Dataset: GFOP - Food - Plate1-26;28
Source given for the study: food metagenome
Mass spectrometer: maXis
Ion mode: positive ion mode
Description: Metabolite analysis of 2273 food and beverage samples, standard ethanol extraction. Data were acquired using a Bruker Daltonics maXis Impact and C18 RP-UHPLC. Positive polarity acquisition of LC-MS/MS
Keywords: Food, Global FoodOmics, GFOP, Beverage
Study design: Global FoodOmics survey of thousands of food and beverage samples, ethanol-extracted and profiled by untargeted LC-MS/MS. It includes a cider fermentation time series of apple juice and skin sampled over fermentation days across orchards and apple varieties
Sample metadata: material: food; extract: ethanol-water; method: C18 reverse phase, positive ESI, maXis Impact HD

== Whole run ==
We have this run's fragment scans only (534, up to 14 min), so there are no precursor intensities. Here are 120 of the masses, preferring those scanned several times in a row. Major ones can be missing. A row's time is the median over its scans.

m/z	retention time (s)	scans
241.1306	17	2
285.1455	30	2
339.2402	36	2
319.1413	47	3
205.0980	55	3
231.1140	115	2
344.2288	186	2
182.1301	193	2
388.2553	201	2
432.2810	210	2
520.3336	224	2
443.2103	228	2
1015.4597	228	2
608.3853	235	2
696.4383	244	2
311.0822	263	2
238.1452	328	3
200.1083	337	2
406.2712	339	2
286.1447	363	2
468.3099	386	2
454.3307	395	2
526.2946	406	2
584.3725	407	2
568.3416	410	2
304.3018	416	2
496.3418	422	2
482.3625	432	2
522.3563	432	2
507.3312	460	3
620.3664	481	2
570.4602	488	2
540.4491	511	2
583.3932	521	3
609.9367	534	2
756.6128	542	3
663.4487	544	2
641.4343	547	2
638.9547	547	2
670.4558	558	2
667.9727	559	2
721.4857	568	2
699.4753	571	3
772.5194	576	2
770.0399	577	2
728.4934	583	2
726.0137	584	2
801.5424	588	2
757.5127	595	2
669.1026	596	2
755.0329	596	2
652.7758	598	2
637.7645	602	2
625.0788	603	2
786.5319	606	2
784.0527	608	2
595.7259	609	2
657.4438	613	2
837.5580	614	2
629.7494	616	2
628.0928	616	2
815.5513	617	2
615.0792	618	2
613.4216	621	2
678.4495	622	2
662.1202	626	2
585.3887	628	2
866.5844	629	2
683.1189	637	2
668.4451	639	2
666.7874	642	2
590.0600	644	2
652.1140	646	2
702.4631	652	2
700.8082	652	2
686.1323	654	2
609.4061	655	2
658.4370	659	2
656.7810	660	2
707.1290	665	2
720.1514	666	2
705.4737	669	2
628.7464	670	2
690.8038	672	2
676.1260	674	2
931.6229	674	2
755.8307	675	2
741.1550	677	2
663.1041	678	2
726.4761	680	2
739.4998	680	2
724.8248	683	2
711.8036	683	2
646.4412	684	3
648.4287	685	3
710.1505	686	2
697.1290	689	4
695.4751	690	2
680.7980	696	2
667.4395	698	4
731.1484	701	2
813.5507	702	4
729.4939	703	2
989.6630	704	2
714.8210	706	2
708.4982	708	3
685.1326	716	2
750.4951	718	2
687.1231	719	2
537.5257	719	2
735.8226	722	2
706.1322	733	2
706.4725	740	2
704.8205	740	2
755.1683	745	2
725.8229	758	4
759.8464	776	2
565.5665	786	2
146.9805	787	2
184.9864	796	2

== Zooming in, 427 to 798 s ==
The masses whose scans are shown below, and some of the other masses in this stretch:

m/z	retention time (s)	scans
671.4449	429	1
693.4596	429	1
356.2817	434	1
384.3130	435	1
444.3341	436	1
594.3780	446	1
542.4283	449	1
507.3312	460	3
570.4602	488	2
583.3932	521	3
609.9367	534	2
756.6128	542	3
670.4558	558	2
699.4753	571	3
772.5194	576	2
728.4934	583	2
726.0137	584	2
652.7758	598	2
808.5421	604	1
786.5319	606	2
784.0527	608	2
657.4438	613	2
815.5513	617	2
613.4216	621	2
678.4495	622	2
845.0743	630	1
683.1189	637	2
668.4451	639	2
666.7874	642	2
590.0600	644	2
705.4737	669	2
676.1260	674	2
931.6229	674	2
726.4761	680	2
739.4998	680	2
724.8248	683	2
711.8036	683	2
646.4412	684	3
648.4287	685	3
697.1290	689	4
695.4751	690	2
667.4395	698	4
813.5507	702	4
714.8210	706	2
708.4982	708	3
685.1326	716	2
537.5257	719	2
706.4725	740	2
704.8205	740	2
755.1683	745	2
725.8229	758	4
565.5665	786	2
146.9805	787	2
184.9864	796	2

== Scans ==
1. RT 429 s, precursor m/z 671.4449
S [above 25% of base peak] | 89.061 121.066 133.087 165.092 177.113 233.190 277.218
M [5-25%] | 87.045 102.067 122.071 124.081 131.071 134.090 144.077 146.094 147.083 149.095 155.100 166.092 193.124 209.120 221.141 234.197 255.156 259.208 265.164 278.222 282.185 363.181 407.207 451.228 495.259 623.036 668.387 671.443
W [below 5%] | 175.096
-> Small ions: 144.077 C5H10N3O2+, 133.087 C6H13O3+, 121.066 C8H9O+, 89.061 C4H9O2+, 87.045 C4H7O2+.

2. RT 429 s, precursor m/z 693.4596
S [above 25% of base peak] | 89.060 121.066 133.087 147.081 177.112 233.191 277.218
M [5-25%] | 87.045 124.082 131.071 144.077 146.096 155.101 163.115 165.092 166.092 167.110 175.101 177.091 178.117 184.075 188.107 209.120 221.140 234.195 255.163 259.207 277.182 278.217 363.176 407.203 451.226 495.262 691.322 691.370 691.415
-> Small ions: 144.077 C5H10N3O2+, 133.087 C6H13O3+, 89.060 C4H9O2+, 87.045 C4H7O2+.

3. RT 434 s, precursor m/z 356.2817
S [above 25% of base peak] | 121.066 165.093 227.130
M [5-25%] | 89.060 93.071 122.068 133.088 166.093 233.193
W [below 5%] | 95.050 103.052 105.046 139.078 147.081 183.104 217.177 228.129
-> Tentatively CC(C)(C)CC(C)(C)c1ccc(OCCOCCOCCO)cc1 (C20H34O4, [M+NH4]+).
Possible structures for C20H34O4 [M+NH4]+ (probability): CC(C)(C)CC(C)(C)c1ccc(OCCOCCOCCO)cc1, p=0.69 | none of these, p=0.31
Peak assignments: 93.071 = C7H9+ | 95.050 = C6H7O+ | 121.066 = C8H9O+ | 147.081 = C10H11O+ | 165.093 = C10H13O2+ | 227.130 = C12H19O4+ (C8H19N lost)

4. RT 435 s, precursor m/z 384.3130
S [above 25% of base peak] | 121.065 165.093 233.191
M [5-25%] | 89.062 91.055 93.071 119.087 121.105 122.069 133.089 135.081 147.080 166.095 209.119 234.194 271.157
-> C22H42NO4+; most likely C22H38O4 as [M+NH4]+. No structure assigned.
Peak assignments: 91.055 = C7H7+ | 93.071 = C7H9+ | 119.087 = C9H11+ | 121.065 = C8H9O+ | 135.081 = C9H11O+ | 209.119 = C12H17O3+

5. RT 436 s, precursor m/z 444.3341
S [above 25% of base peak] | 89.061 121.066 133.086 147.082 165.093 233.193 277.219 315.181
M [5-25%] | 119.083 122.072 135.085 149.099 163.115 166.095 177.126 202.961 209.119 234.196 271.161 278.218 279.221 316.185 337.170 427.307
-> Tentatively CC(C)(C)CC(C)(C)c1ccc(OCCOCCOCCOCCOCCO)cc1 (C24H42O6, [M+NH4]+). Likely class: Benzene and substituted derivatives.
Possible structures for C24H42O6 [M+NH4]+ (probability): CC(C)(C)CC(C)(C)c1ccc(OCCOCCOCCOCCOCCO)cc1, p=0.68 | CCCCCC(C)(C)c1ccc(OCCOCCOCCOCCOCCO)cc1, p=0.04 | none of these, p=0.28
Peak assignments: 121.066 = C8H9O+ | 147.082 = C10H11O+ | 165.093 = C10H13O2+ | 209.119 = C12H17O3+ | 233.193 = C16H25O+ | 315.181 = C16H27O6+ (C8H19N lost) | 427.307 = C24H43O6+ (NH3 lost)

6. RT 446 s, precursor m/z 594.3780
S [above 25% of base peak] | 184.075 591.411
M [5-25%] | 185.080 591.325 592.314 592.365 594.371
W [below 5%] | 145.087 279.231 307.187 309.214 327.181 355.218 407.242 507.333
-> Ion formula probably C29H57NO9P+.
Peak assignments: 184.075 = C5H15NO4P+

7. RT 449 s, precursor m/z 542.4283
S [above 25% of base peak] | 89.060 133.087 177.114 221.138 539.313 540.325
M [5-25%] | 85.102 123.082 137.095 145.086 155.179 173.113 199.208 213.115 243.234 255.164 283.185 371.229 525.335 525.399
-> C27H60NO9+; most likely C27H56O9 as [M+NH4]+. No structure assigned.
Possible structures for C27H56O9 [M+NH4]+ (probability): CCCCCCCCCCCOCCOCCOCCOCCOCCOCCOCCOCCO, p=0.13 | none of these, p=0.87
Peak assignments: 85.102 = C6H13+ | 89.060 = C4H9O2+ | 123.082 = C8H11O+ | 133.087 = C6H13O3+ | 145.086 = C7H13O3+ | 177.114 = C8H17O4+ | 199.208 = C13H27O+ | 243.234 = C15H31O2+ | 371.229 = C16H35O9+ (C11H25N lost)

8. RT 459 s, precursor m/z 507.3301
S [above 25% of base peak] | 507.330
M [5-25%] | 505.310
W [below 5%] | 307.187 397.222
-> Ion formula probably C27H48NaO7+. A better scan would help confirm this.

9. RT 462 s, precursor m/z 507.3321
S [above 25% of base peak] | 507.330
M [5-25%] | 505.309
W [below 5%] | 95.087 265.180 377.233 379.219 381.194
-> Ion formula probably C27H48NaO7+. A better scan would help confirm this.

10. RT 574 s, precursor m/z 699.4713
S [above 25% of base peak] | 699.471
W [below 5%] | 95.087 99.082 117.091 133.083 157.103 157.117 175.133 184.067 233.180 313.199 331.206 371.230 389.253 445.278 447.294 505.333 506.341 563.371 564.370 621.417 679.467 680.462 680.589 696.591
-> Losses from the precursor: HF to 679.467. Small ions: 157.103 C12H13+, 99.082 C6H11O+.

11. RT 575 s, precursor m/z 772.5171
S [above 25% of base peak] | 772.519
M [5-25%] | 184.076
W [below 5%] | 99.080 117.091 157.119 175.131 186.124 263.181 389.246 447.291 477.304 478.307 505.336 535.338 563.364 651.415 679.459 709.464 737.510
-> Likely the lipid PS 35:3 (C41H74NO10P, [M+H]+).
Peak assignments: 184.076 = C5H15NO4P+ | 389.246 = C20H38O5P+ | 447.291 = C23H44O6P+ | 505.336 = C29H48NO4P+• | 679.459 = C35H68O10P+ (C6H7N lost) | 772.519 = precursor

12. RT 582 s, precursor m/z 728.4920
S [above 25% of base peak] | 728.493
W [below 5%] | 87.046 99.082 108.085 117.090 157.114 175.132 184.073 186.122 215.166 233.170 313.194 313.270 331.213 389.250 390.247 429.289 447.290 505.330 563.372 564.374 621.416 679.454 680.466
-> Small ions: 99.082 C6H11O+, 87.046 C4H7O2+.

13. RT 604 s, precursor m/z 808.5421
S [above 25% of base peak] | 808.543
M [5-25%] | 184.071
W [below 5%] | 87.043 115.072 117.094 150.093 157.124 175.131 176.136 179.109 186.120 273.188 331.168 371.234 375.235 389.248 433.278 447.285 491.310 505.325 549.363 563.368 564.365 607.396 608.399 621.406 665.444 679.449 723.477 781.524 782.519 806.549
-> Small ions: 157.124 C9H17O2+, 150.093 C9H12NO+.

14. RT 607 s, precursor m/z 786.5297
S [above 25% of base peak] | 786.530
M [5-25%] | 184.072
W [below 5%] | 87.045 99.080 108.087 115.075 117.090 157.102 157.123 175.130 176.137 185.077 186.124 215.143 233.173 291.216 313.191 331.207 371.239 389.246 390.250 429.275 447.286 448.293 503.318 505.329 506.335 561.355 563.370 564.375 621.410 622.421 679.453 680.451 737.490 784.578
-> Small ions: 157.102 C12H13+, 87.045 C4H7O2+.

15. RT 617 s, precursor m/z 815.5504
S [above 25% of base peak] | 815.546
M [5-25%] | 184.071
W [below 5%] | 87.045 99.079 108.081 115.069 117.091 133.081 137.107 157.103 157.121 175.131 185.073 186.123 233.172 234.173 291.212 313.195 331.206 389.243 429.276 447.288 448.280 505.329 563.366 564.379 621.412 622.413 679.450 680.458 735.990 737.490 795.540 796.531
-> Small ions: 157.103 C12H13+, 108.081 C7H10N+, 87.045 C4H7O2+.

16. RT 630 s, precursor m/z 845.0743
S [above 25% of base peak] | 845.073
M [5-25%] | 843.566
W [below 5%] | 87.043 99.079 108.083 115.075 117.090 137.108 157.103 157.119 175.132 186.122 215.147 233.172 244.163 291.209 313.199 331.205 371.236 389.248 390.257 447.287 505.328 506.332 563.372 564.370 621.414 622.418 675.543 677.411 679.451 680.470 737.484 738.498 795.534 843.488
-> Small ions: 157.103 C12H13+, 137.108 C8H13N2+.

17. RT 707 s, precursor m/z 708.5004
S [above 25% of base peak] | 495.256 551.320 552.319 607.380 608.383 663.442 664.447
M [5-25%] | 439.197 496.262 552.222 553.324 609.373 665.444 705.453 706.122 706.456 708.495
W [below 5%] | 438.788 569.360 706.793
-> Losses from the precursor: C2H7N to 663.442. Ranked ion formulas (unconfirmed): C40H71NO7P+, score 0.21; C47H66NO4+, score 0.10.

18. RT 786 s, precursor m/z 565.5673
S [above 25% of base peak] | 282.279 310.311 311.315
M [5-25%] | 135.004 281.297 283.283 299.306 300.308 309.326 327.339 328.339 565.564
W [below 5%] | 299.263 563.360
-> Ion formula probably C36H73N2O2+. This spectrum alone may not be enough to confirm it.

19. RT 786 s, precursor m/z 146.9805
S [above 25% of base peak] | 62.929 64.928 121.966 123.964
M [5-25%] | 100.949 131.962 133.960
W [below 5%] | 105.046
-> Likely inorganic or metal-containing ion.

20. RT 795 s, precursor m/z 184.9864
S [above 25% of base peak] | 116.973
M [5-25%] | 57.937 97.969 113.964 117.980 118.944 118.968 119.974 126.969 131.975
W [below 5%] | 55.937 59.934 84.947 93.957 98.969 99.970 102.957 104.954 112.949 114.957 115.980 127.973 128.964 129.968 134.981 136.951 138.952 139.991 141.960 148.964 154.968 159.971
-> Likely inorganic or metal-containing ion.

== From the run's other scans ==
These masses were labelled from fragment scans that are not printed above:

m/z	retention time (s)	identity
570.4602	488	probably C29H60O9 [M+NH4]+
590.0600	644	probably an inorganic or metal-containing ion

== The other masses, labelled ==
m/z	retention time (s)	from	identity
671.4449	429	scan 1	unassigned
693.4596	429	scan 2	unassigned
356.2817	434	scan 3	tentatively CC(C)(C)CC(C)(C)c1ccc(OCCOCCOCCO)cc1, C20H34O4 [M+NH4]+, usually a lab contaminant
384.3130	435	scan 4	probably C22H38O4 [M+NH4]+
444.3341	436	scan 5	tentatively CC(C)(C)CC(C)(C)c1ccc(OCCOCCOCCOCCOCCO)cc1, C24H42O6 [M+NH4]+, usually a lab contaminant
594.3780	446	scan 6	tentatively C29H57NO9P+
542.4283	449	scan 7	probably C27H56O9 [M+NH4]+
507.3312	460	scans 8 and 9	tentatively C27H48NaO7+
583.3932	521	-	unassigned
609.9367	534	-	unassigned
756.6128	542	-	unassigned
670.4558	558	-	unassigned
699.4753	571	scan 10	unassigned
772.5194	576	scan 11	likely PS 35:3, C41H74NO10P [M+H]+
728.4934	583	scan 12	unassigned
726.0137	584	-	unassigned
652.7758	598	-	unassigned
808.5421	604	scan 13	unassigned
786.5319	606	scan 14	unassigned
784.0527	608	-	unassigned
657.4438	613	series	likely a PEG-type polymer or detergent, one of a series 44.026 Da apart in neutral mass
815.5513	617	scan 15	unassigned
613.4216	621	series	likely a PEG-type polymer or detergent, one of a series 44.026 Da apart in neutral mass
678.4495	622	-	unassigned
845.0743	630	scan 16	unassigned
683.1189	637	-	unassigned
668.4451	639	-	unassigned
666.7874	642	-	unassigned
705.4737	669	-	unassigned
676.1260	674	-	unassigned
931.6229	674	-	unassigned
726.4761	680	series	likely a PEG-type polymer or detergent, one of a series 44.026 Da apart in neutral mass
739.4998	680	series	likely a PEG-type polymer or detergent, one of a series 44.026 Da apart in neutral mass
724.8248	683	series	likely a PEG-type polymer or detergent, one of a series 44.026 Da apart in neutral mass
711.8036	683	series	likely a PEG-type polymer or detergent, one of a series 44.026 Da apart in neutral mass
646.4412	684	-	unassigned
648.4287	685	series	likely a PEG-type polymer or detergent, one of a series 44.026 Da apart in neutral mass
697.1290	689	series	likely a PEG-type polymer or detergent, one of a series 44.026 Da apart in neutral mass
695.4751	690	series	likely a PEG-type polymer or detergent, one of a series 44.026 Da apart in neutral mass
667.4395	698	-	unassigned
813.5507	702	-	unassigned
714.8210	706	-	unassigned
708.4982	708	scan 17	unassigned
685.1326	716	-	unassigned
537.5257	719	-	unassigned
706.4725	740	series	likely a PEG-type polymer or detergent, one of a series 44.026 Da apart in neutral mass
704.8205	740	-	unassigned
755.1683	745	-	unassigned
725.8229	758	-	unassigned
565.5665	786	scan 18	tentatively C36H73N2O2+
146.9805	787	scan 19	probably an inorganic or metal-containing ion
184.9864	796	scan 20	probably an inorganic or metal-containing ion